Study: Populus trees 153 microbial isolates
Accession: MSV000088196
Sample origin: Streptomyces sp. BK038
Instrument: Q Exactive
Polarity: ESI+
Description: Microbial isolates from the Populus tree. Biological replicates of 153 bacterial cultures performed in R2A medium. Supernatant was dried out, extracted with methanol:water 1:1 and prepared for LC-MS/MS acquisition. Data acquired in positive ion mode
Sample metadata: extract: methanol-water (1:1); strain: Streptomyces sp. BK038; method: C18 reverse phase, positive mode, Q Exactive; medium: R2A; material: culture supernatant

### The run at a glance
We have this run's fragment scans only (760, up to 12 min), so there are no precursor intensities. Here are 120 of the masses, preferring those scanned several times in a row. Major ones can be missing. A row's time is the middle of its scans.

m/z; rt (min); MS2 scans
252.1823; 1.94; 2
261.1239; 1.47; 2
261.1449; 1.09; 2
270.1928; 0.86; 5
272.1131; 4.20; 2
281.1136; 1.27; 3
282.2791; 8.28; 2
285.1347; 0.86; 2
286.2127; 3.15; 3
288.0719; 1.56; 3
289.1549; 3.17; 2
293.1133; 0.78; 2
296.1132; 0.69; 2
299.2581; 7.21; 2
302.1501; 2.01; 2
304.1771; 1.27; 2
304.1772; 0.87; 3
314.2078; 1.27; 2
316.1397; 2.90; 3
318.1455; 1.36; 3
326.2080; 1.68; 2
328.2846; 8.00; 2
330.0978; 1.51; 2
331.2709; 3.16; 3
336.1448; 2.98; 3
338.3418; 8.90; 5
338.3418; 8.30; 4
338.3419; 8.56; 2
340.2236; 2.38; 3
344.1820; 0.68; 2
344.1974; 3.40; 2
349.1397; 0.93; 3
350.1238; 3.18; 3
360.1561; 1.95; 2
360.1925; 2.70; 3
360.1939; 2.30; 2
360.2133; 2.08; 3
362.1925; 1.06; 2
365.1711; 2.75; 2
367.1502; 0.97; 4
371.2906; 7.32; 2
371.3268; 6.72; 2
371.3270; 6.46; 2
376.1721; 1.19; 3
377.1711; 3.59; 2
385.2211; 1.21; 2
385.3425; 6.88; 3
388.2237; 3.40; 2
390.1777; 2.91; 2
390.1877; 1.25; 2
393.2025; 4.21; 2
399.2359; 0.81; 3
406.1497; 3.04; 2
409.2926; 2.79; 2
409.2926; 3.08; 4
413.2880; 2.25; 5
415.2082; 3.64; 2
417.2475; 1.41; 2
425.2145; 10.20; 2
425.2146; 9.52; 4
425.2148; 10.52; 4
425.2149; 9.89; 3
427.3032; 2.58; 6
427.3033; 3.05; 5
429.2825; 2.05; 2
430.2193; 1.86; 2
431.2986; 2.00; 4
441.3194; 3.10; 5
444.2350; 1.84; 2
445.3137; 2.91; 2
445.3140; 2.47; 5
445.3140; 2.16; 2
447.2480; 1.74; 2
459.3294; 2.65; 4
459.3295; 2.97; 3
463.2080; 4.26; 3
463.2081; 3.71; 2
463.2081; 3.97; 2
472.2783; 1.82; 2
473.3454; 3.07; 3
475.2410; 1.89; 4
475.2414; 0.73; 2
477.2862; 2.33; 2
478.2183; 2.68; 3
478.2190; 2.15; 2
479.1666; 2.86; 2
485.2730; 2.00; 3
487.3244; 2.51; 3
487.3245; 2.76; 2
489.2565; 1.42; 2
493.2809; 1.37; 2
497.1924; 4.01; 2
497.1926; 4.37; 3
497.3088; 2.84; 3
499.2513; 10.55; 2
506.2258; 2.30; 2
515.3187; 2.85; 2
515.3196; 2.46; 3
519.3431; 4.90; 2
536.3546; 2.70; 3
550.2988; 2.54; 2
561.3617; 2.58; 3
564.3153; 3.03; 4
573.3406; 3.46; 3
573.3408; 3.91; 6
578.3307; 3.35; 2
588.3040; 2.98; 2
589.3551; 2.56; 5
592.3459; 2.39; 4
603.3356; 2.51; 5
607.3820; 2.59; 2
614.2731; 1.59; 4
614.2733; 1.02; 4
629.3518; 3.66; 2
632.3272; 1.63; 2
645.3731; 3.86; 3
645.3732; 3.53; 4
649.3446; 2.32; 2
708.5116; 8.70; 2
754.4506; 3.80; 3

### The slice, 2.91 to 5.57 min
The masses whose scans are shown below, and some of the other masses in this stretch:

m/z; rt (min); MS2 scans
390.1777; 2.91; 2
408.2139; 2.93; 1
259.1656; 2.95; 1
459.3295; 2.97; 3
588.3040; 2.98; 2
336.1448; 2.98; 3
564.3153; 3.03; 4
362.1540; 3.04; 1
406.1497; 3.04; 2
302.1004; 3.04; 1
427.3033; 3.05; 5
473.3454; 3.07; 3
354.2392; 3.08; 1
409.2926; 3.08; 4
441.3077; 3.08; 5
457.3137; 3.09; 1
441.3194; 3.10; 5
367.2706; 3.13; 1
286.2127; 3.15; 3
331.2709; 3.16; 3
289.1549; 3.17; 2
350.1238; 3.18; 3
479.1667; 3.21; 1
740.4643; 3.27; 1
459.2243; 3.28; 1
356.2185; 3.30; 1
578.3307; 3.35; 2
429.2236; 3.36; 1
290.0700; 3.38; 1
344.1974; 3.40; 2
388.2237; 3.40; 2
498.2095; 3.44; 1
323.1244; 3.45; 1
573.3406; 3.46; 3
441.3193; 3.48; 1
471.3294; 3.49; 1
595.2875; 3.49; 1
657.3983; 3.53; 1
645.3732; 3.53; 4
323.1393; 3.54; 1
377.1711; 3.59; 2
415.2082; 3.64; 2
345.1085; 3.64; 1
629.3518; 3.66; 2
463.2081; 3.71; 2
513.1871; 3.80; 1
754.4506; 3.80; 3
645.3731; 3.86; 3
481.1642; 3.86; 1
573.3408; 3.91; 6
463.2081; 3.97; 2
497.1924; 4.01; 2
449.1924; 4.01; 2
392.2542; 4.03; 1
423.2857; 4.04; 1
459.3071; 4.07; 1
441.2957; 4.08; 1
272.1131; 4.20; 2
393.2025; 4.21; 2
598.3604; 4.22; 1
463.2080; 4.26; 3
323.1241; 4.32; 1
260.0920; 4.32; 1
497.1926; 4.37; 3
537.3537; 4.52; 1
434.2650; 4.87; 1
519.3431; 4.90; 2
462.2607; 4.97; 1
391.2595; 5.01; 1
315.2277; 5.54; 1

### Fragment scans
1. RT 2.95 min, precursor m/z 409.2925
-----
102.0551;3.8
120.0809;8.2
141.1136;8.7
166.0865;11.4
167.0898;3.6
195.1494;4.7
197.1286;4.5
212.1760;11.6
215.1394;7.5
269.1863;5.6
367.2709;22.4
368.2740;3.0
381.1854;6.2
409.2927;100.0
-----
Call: [M+H-H2O]+ of C20H38N6O4; a weak lead is leupeptin, CC(=O)NC(CC(C)C)C(=O)NC(CC(C)C)C(=O)NC(C=O)CCCNC(=N)N or something close to it. This ion alone may not settle the call. (p = 0.50).
Peak assignments: 409.2927 C20H37N6O3+ precursor; 367.2709 C19H35N4O3+ (loss of CH2N2); 269.1863 C14H25N2O3+ (loss of C6H12N4); 215.1394 C10H19N2O3+ (loss of C10H18N4); 212.1760 C11H22N3O+ (loss of C9H15N3O2); 197.1286 C10H17N2O2+; 195.1494 C11H19N2O+; 166.0865 C9H12NO2+; 141.1136 C6H13N4+; 120.0809 C8H10N+; 102.0551 C4H8NO2+

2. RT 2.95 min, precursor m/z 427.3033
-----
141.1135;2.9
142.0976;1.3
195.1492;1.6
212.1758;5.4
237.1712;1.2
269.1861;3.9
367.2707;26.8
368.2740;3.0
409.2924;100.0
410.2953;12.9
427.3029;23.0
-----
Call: Comes out with scan 1, and the two masses fit one molecule, C20H38N6O4, as [M+H-H2O]+ there and [M+H]+ here. C20H38N6O4, [M+H]+: leupeptin or an isomer (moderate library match). NC(N)=NCCCC(C=O)NC(=O)C(CC(C)C)NC(=O)C(CC(C)C)NC(C)=O. Compound class: Carboxylic acids and derivatives.
Peak assignments: 427.3029 C20H39N6O4+ precursor; 409.2924 C20H37N6O3+ (loss of H2O); 367.2707 C19H35N4O3+ (loss of CH4N2O); 269.1861 C14H25N2O3+ (loss of C6H14N4O); 237.1712 C12H21N4O+ (loss of C8H18N2O3); 212.1758 C11H22N3O+; 142.0976 C6H12N3O+; 141.1135 C6H13N4+

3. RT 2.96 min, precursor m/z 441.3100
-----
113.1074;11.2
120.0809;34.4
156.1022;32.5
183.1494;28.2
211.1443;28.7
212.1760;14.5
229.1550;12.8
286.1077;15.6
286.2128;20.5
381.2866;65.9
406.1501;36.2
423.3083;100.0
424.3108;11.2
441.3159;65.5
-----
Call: Fragments with one fitting formula: 156.1022 C8H14NO2+, 120.0809 C8H10N+, 113.1074 C6H13N2+. No confident formula. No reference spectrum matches.

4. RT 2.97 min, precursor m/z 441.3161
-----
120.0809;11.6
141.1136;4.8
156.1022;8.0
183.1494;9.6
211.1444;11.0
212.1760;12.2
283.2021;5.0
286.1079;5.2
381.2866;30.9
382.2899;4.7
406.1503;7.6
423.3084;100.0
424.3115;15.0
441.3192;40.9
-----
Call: Fragments with one fitting formula: 156.1022 C8H14NO2+, 120.0809 C8H10N+. Ranked ion formulas (unconfirmed): C20H45N2O8+ 0.16. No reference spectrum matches.

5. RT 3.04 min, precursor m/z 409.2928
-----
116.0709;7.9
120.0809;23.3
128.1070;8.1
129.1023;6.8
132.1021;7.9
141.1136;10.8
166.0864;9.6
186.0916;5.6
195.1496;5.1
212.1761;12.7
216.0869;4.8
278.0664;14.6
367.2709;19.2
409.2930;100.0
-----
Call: Ion formula C20H37N6O3+; adduct and structure open. (p = 0.92). Class: Carboxylic acids and derivatives. This scan alone may not settle the call.
Peak assignments: 409.2930 C20H37N6O3+ precursor; 367.2709 C19H35N4O3+ (loss of CH2N2); 212.1761 C11H22N3O+ (loss of C9H15N3O2); 195.1496 C11H19N2O+; 186.0916 C12H12NO+; 166.0864 C9H12NO2+; 141.1136 C6H13N4+; 132.1021 C6H14NO2+; 128.1070 C7H14NO+; 120.0809 C8H10N+; 116.0709 C5H10NO2+
Ranked candidates for C20H38N6O4 [M+H-H2O]+: leupeptin, CC(=O)NC(CC(C)C)C(=O)NC(CC(C)C)C(=O)NC(C=O)CCCNC(=N)N (23%); not listed (77%)

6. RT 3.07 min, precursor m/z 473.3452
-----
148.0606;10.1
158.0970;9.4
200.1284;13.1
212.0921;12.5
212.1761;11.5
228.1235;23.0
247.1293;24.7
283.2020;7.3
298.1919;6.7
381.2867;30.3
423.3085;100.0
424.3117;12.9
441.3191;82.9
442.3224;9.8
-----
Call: Neutral losses: CH4O to 441.3191. Fragments with one fitting formula: 158.0970 C11H12N+. No confident formula. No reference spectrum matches.

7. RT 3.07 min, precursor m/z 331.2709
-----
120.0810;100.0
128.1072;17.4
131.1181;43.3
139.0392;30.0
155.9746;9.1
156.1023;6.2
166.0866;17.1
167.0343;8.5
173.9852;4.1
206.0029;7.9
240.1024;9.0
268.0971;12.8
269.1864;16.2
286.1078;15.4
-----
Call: Fragments with one fitting formula: 156.1023 C8H14NO2+, 131.1181 C6H15N2O+, 128.1072 C7H14NO+, 120.0810 C8H10N+. Ranked ion formulas (unconfirmed): C16H35N4O3+ 0.13. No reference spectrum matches.

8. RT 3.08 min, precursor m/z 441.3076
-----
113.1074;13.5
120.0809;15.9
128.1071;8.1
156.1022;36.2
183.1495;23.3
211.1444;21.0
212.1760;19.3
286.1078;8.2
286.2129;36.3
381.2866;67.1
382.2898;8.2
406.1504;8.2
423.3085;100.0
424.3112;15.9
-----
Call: Ion formula probably C22H41N4O5+. (p = 0.77).
Peak assignments: 381.2866 C20H37N4O3+ (loss of C2H4O2); 286.2129 C14H28N3O3+ (loss of C8H13NO2); 212.1760 C11H22N3O+; 211.1444 C11H19N2O2+; 183.1495 C10H19N2O+; 156.1022 C8H14NO2+; 128.1071 C7H14NO+; 120.0809 C8H10N+; 113.1074 C6H13N2+

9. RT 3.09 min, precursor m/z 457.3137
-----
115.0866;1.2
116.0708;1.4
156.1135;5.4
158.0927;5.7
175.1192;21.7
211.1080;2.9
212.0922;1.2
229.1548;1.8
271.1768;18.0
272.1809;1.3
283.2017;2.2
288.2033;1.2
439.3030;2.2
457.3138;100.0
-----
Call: Likely formula C21H40N6O5 ([M+H]+, ion C21H41N6O5+). (p = 0.99).
Peak assignments: 457.3138 C21H41N6O5+ precursor; 439.3030 C21H39N6O4+ (loss of H2O); 288.2033 C12H26N5O3+ (loss of C9H15NO2); 283.2017 C15H27N2O3+ (loss of C6H14N4O2); 271.1768 C12H23N4O3+ (loss of C9H18N2O2); 229.1548 C11H21N2O3+; 212.0922 C10H14NO4+; 211.1080 C10H15N2O3+; 175.1192 C6H15N4O2+; 158.0927 C6H12N3O2+; 156.1135 C7H14N3O+; 116.0708 C5H10NO2+; 115.0866 C5H11N2O+

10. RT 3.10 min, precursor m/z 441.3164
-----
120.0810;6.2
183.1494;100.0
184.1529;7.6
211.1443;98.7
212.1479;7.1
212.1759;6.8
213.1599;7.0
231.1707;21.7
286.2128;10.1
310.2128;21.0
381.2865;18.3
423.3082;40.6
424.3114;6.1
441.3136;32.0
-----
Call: [M+H]+ of C21H40N6O4; a weak lead is Leupeptin Pr-LL, CCC(=O)NC(CC(C)C)C(=O)NC(CC(C)C)C(=O)NC(C=O)CCCNC(=N)N or something close to it. (p = 0.67). Class: Carboxylic acids and derivatives. This scan alone may not settle the call.
Peak assignments: 423.3082 C21H39N6O3+ (loss of H2O); 381.2865 C20H37N4O3+ (loss of CH4N2O); 310.2128 C16H28N3O3+ (loss of C5H13N3O); 286.2128 C14H28N3O3+ (loss of C7H13N3O); 231.1707 C11H23N2O3+; 213.1599 C11H21N2O2+; 212.1759 C11H22N3O+; 211.1443 C11H19N2O2+; 183.1494 C10H19N2O+; 120.0810 C8H10N+

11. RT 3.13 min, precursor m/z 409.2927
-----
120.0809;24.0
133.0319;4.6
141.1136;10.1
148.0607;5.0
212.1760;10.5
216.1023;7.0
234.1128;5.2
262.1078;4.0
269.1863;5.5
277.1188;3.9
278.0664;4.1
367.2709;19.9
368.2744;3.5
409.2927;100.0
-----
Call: Ion formula C20H37N6O3+; adduct and structure open. (p = 0.94). Class: Carboxylic acids and derivatives. This scan alone may not settle the call.
Peak assignments: 409.2927 C20H37N6O3+ precursor; 367.2709 C19H35N4O3+ (loss of CH2N2); 269.1863 C14H25N2O3+ (loss of C6H12N4); 234.1128 C13H16NO3+ (loss of C7H21N5); 216.1023 C13H14NO2+; 212.1760 C11H22N3O+ (loss of C9H15N3O2); 141.1136 C6H13N4+; 120.0809 C8H10N+
Ranked candidates for C20H38N6O4 [M+H-H2O]+: leupeptin, CC(=O)NC(CC(C)C)C(=O)NC(CC(C)C)C(=O)NC(C=O)CCCNC(=N)N (23%); not listed (77%)

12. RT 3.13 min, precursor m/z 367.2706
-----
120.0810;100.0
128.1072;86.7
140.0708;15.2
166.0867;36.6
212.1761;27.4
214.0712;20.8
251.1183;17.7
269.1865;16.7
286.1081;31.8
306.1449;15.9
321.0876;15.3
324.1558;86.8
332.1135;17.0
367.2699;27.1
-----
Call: Fragments with one fitting formula: 140.0708 C7H10NO2+, 128.1072 C7H14NO+, 120.0810 C8H10N+. No confident formula. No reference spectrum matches.

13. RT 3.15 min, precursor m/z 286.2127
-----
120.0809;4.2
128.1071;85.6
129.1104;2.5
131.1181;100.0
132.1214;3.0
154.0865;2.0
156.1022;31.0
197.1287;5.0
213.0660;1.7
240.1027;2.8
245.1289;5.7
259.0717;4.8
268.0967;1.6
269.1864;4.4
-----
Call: Ion formula C14H28N3O3+; adduct and structure open. (p = 0.99). Class: Carboxylic acids and derivatives.
Peak assignments: 269.1864 C14H25N2O3+ (loss of NH3); 197.1287 C10H17N2O2+ (loss of C4H11NO); 156.1022 C8H14NO2+ (loss of C6H14N2O); 131.1181 C6H15N2O+ (loss of C8H13NO2); 128.1071 C7H14NO+ (loss of C7H14N2O2); 120.0809 C8H10N+

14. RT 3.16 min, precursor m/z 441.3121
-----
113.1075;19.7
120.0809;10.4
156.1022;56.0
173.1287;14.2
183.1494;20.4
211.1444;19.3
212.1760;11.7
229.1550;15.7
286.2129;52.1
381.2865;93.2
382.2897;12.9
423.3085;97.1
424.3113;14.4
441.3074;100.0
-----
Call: Fragments with one fitting formula: 173.1287 C8H17N2O2+, 156.1022 C8H14NO2+, 120.0809 C8H10N+, 113.1075 C6H13N2+. No confident formula. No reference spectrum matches.

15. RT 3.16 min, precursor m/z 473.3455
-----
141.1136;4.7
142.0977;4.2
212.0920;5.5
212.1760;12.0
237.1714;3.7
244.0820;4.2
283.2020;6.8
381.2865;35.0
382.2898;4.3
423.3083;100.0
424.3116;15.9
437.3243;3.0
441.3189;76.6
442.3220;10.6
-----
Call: Neutral losses: CH4O to 441.3189. No confident formula. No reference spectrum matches.

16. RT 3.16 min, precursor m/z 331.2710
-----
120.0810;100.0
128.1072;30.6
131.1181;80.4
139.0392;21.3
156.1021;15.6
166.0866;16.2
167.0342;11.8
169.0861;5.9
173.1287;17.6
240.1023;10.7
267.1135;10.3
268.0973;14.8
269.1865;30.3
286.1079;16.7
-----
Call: Fragments with one fitting formula: 173.1287 C8H17N2O2+, 156.1021 C8H14NO2+, 131.1181 C6H15N2O+, 128.1072 C7H14NO+, 120.0810 C8H10N+. Ranked ion formulas (unconfirmed): C16H35N4O3+ 0.17. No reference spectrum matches.

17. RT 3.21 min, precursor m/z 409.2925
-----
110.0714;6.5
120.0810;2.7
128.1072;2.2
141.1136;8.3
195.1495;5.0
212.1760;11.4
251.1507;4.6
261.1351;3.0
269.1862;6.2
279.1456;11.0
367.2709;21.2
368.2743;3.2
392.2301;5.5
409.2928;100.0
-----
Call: Ion formula C20H37N6O3+; adduct and structure open. (p = 0.96). Class: Carboxylic acids and derivatives.
Peak assignments: 409.2928 C20H37N6O3+ precursor; 367.2709 C19H35N4O3+ (loss of CH2N2); 279.1456 C13H19N4O3+ (loss of C7H18N2); 269.1862 C14H25N2O3+ (loss of C6H12N4); 261.1351 C15H19NO3+•; 251.1507 C12H19N4O2+ (loss of C8H18N2O); 212.1760 C11H22N3O+ (loss of C9H15N3O2); 195.1495 C11H19N2O+; 141.1136 C6H13N4+; 128.1072 C7H14NO+; 120.0810 C8H10N+; 110.0714 C5H8N3+
Ranked candidates for C20H38N6O4 [M+H-H2O]+: leupeptin, CC(=O)NC(CC(C)C)C(=O)NC(CC(C)C)C(=O)NC(C=O)CCCNC(=N)N (29%); not listed (71%)

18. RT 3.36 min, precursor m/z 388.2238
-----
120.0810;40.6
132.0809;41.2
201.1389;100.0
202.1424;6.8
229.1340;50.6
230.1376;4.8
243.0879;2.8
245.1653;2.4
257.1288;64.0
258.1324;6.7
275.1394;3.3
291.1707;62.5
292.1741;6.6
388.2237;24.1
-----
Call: Likely formula C21H29N3O4 ([M+H]+, ion C21H30N3O4+). (p = 0.87). Class: Carboxylic acids and derivatives.
Peak assignments: 388.2237 C21H30N3O4+ precursor; 291.1707 C16H23N2O3+ (loss of C5H7NO); 257.1288 C15H17N2O2+ (loss of C6H13NO2); 229.1340 C14H17N2O+ (loss of C7H13NO3); 201.1389 C13H17N2+ (loss of C8H13NO4); 132.0809 C9H10N+; 120.0810 C8H10N+

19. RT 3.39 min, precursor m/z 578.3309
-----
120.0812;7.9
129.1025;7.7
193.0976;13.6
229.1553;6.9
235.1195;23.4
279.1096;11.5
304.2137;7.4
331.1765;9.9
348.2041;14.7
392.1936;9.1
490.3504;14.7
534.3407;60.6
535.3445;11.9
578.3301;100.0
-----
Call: Neutral losses: CO2 to 534.3407. Fragments with one fitting formula: 120.0812 C8H10N+. No confident formula. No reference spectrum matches.

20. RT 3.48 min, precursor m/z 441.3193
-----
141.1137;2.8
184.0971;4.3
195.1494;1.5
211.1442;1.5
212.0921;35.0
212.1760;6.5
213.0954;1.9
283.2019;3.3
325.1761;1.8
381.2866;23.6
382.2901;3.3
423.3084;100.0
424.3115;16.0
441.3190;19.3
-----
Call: Formula C21H40N6O4, ion [M+H]+. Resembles Leupeptin Pr-LL (C(C)(C)CC(NC(=O)C(CC(C)C)NC(=O)CC)C(=O)NC(C=O)CCCN=C(N)N) but not peak for peak; possibly an isomer. Compound class: Organic acids and derivatives / Carboxylic acids and derivatives.
Peak assignments: 441.3190 C21H41N6O4+ precursor; 423.3084 C21H39N6O3+ (loss of H2O); 381.2866 C20H37N4O3+ (loss of CH4N2O); 283.2019 C15H27N2O3+ (loss of C6H14N4O); 212.1760 C11H22N3O+; 195.1494 C11H19N2O+; 141.1137 C6H13N4+

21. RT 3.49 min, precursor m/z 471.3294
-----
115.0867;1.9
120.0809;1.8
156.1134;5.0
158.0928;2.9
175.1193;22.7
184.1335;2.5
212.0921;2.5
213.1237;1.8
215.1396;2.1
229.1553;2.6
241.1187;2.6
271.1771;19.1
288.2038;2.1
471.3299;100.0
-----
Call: Likely formula C22H42N6O5 ([M+H]+, ion C22H43N6O5+). (p = 0.96).
Peak assignments: 471.3299 C22H43N6O5+ precursor; 288.2038 C12H26N5O3+ (loss of C10H17NO2); 271.1771 C12H23N4O3+; 241.1187 C11H17N2O4+; 229.1553 C11H21N2O3+; 215.1396 C10H19N2O3+; 213.1237 C10H17N2O3+; 212.0921 C10H14NO4+; 184.1335 C10H18NO2+; 175.1193 C6H15N4O2+; 158.0928 C6H12N3O2+; 156.1134 C7H14N3O+; 120.0809 C8H10N+; 115.0867 C5H11N2O+

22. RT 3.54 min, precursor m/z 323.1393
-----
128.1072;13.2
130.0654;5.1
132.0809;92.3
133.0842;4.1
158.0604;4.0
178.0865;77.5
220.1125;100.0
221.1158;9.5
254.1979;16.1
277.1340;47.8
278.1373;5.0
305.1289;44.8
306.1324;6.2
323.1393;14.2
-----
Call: Likely formula C19H18N2O3 ([M+H]+, ion C19H19N2O3+). (p = 0.89).
Peak assignments: 323.1393 C19H19N2O3+ precursor; 305.1289 C19H17N2O2+ (loss of H2O); 277.1340 C18H17N2O+ (loss of CH2O2); 220.1125 C16H14N+ (loss of C3H5NO3); 178.0865 C10H12NO2+ (loss of C9H7NO); 132.0809 C9H10N+ (loss of C10H9NO3); 130.0654 C9H8N+ (loss of C10H11NO3)
Ranked candidates for C19H18N2O3 [M+H]+: O=C(CNC(Cc1ccccc1)C(=O)O)c1c[nH]c2ccccc12 (in silico) (19%); not listed (81%)

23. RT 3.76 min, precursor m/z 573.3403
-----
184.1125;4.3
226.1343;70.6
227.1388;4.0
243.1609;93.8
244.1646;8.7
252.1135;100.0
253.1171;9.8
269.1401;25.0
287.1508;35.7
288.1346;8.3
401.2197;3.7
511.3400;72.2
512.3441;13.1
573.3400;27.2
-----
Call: No confident formula. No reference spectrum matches.

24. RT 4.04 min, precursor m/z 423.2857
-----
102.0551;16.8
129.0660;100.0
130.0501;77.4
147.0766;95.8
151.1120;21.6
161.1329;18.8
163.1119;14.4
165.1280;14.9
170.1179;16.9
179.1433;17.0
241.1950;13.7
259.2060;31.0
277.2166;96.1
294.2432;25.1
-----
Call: Likely formula C23H38N2O5 ([M+H]+, ion C23H39N2O5+). (p = 0.96). Class: Carboxylic acids and derivatives.
Peak assignments: 294.2432 C18H32NO2+ (loss of C5H7NO3); 277.2166 C18H29O2+ (loss of C5H10N2O3); 259.2060 C18H27O+ (loss of C5H12N2O4); 241.1950 C18H25+ (loss of C5H14N2O5); 179.1433 C12H19O+; 170.1179 C9H16NO2+; 165.1280 C11H17O+; 163.1119 C11H15O+; 161.1329 C12H17+; 151.1120 C10H15O+; 147.0766 C5H11N2O3+; 130.0501 C5H8NO3+; 129.0660 C5H9N2O2+; 102.0551 C4H8NO2+

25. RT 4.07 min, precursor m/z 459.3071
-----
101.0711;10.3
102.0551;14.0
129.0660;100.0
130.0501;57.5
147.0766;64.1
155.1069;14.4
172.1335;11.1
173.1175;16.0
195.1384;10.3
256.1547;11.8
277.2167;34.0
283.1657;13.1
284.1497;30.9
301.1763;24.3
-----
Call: Likely formula C23H42N2O7 ([M+H]+, ion C23H43N2O7+). (p = 0.87). Class: Carboxylic acids and derivatives.
Peak assignments: 301.1763 C14H25N2O5+ (loss of C9H18O2); 284.1497 C14H22NO5+ (loss of C9H21NO2); 283.1657 C14H23N2O4+ (loss of C9H20O3); 277.2167 C18H29O2+ (loss of C5H14N2O5); 256.1547 C13H22NO4+; 195.1384 C12H19O2+; 173.1175 C9H17O3+; 172.1335 C9H18NO2+; 155.1069 C9H15O2+; 147.0766 C5H11N2O3+; 130.0501 C5H8NO3+; 129.0660 C5H9N2O2+; 102.0551 C4H8NO2+; 101.0711 C4H9N2O+

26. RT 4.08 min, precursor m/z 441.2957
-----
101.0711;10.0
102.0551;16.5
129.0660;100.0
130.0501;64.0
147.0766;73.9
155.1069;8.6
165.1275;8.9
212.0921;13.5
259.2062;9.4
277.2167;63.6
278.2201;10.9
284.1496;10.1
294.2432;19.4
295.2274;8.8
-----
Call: Appears at about the same time as scan 25, and together they fit one molecule, C23H42N2O7, as [M+H]+ there and [M+H-H2O]+ here. So this ion is probably C23H41N2O6+.
Peak assignments: 295.2274 C18H31O3+ (loss of C5H10N2O3); 294.2432 C18H32NO2+ (loss of C5H9NO4); 284.1496 C14H22NO5+ (loss of C9H19NO); 277.2167 C18H29O2+ (loss of C5H12N2O4); 259.2062 C18H27O+ (loss of C5H14N2O5); 212.0921 C10H14NO4+; 165.1275 C11H17O+; 155.1069 C9H15O2+; 147.0766 C5H11N2O3+; 130.0501 C5H8NO3+; 129.0660 C5H9N2O2+; 102.0551 C4H8NO2+; 101.0711 C4H9N2O+

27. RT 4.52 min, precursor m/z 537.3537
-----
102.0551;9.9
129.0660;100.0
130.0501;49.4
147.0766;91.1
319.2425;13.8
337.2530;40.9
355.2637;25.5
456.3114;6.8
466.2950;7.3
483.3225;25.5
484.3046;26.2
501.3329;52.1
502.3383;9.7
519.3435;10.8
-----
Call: Likely formula C29H48N2O7 ([M+H]+, ion C29H49N2O7+). (p = 0.92). Class: Steroids and steroid derivatives.
Peak assignments: 519.3435 C29H47N2O6+ (loss of H2O); 501.3329 C29H45N2O5+ (loss of 2 H2O); 484.3046 C29H42NO5+ (loss of 2 H2O + NH3); 483.3225 C29H43N2O4+ (loss of 3 H2O); 466.2950 C29H40NO4+; 456.3114 C28H42NO4+; 355.2637 C24H35O2+ (loss of C5H14N2O5); 147.0766 C5H11N2O3+; 130.0501 C5H8NO3+; 129.0660 C5H9N2O2+; 102.0551 C4H8NO2+

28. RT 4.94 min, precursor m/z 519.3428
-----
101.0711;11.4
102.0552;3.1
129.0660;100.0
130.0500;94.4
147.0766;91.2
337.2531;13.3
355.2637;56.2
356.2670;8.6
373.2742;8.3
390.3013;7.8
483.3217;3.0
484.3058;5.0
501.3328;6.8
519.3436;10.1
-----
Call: Ion formula C29H47N2O6+; adduct and structure open. (p = 1.00). Class: Steroids and steroid derivatives.
Peak assignments: 519.3436 C29H47N2O6+ precursor; 501.3328 C29H45N2O5+ (loss of H2O); 484.3058 C29H42NO5+ (loss of H2O + NH3); 390.3013 C24H40NO3+ (loss of C5H7NO3); 373.2742 C24H37O3+ (loss of C5H10N2O3); 355.2637 C24H35O2+ (loss of C5H12N2O4); 337.2531 C24H33O+ (loss of C5H14N2O5); 147.0766 C5H11N2O3+; 130.0500 C5H8NO3+; 129.0660 C5H9N2O2+; 101.0711 C4H9N2O+

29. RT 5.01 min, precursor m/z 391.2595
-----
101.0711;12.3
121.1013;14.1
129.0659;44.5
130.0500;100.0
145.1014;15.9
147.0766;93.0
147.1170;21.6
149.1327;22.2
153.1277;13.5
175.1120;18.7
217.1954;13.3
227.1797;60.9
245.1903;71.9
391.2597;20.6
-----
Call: Likely formula C22H34N2O4 ([M+H]+, ion C22H35N2O4+). (p = 0.82).
Peak assignments: 391.2597 C22H35N2O4+ precursor; 245.1903 C17H25O+ (loss of C5H10N2O3); 227.1797 C17H23+ (loss of C5H12N2O4); 217.1954 C16H25+ (loss of C6H10N2O4); 175.1120 C12H15O+; 153.1277 C10H17O+; 149.1327 C11H17+; 147.1170 C11H15+; 147.0766 C5H11N2O3+; 145.1014 C11H13+; 130.0500 C5H8NO3+; 129.0659 C5H9N2O2+; 121.1013 C9H13+; 101.0711 C4H9N2O+

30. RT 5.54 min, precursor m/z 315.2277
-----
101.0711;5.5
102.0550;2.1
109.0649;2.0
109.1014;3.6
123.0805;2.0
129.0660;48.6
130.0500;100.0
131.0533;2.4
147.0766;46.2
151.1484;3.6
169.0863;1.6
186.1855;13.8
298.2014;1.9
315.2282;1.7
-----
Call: [M+H]+ of C16H30N2O4; a weak lead is 5-amino-5-oxo-2-(undecanoylamino)pentanoic acid, CCCCCCCCCCC(=O)NC(CCC(N)=O)C(=O)O or something close to it. (p = 0.70). Class: Carboxylic acids and derivatives.
Peak assignments: 315.2282 C16H31N2O4+ precursor; 186.1855 C11H24NO+ (loss of C5H7NO3); 147.0766 C5H11N2O3+ (loss of C11H20O); 130.0500 C5H8NO3+ (loss of C11H23NO); 129.0660 C5H9N2O2+ (loss of C11H22O2); 101.0711 C4H9N2O+

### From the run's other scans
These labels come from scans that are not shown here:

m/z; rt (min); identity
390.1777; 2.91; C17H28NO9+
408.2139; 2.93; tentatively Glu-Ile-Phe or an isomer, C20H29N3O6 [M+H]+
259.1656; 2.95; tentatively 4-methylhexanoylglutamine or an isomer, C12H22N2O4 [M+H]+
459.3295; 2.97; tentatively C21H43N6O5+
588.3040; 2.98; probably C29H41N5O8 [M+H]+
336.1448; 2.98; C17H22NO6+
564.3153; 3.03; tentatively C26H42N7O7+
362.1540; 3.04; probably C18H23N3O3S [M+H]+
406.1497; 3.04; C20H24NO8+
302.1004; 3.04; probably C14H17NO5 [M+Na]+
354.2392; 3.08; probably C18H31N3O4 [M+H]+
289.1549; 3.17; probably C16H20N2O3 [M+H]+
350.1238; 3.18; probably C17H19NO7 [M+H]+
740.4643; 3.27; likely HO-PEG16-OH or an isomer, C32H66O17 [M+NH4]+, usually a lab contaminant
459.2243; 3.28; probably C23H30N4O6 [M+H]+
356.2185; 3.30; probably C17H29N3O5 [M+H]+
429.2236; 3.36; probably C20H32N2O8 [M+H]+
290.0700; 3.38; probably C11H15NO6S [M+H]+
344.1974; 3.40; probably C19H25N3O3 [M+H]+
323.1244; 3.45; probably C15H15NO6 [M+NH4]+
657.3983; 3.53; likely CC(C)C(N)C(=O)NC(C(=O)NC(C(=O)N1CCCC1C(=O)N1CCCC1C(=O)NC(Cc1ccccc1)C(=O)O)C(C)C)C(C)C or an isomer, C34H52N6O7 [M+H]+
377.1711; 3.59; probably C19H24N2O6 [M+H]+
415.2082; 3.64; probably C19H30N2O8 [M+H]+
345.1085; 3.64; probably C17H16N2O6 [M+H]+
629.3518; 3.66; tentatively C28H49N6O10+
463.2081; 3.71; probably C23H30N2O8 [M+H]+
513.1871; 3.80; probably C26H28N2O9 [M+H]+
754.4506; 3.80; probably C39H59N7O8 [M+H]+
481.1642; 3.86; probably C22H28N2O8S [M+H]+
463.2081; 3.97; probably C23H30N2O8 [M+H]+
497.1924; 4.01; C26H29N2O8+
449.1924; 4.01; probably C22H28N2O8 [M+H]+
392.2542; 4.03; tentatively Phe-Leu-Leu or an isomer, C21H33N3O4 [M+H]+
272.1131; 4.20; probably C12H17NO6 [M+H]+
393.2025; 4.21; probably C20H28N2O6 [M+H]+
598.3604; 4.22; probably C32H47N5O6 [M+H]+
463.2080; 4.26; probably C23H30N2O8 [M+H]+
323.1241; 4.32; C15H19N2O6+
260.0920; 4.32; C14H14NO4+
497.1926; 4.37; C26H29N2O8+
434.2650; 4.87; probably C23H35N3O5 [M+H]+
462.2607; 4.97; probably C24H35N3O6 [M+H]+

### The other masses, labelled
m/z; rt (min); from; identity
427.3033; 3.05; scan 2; tentatively leupeptin or an isomer, C20H38N6O4 [M+H]+
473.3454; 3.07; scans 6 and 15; unassigned
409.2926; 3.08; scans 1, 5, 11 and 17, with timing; probably [M+H-H2O]+ of the molecule that gives 427.3033 (tentatively leupeptin or an isomer)
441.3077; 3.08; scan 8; tentatively C22H41N4O5+
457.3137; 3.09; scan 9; probably C21H40N6O5 [M+H]+
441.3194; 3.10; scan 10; tentatively Leupeptin Pr-LL or an isomer, C21H40N6O4 [M+H]+, usually a lab contaminant
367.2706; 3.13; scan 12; unassigned
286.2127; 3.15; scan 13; C14H28N3O3+
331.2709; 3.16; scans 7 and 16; unassigned
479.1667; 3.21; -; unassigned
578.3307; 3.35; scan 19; unassigned
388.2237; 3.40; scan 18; probably C21H29N3O4 [M+H]+
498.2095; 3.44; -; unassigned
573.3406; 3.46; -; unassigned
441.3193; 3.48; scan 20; tentatively Leupeptin Pr-LL or an isomer, C21H40N6O4 [M+H]+, usually a lab contaminant
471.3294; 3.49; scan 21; probably C22H42N6O5 [M+H]+
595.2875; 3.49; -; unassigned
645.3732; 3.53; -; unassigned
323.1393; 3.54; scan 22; probably C19H18N2O3 [M+H]+
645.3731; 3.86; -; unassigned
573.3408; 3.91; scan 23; unassigned
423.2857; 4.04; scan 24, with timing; probably [M+H-2H2O]+ of the molecule that gives 459.3071 (C23H42N2O7)
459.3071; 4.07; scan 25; probably C23H42N2O7 [M+H]+
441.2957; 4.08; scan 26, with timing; probably [M+H-H2O]+ of the molecule that gives 459.3071 (C23H42N2O7)
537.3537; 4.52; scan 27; probably C29H48N2O7 [M+H]+
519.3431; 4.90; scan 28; C29H47N2O6+
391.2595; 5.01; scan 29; probably C22H34N2O4 [M+H]+
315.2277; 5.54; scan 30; tentatively 5-amino-5-oxo-2-(undecanoylamino)pentanoic acid or an isomer, C16H30N2O4 [M+H]+

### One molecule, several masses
- At 3.05 min, 2 masses probably come from one molecule, tentatively leupeptin or an isomer (C20H38N6O4): 427.3033 [M+H]+ and 409.2926 [M+H-H2O]+.
- At 4.07 min, 3 masses probably come from one molecule, C23H42N2O7: 459.3071 [M+H]+, 441.2957 [M+H-H2O]+ and 423.2857 [M+H-2H2O]+.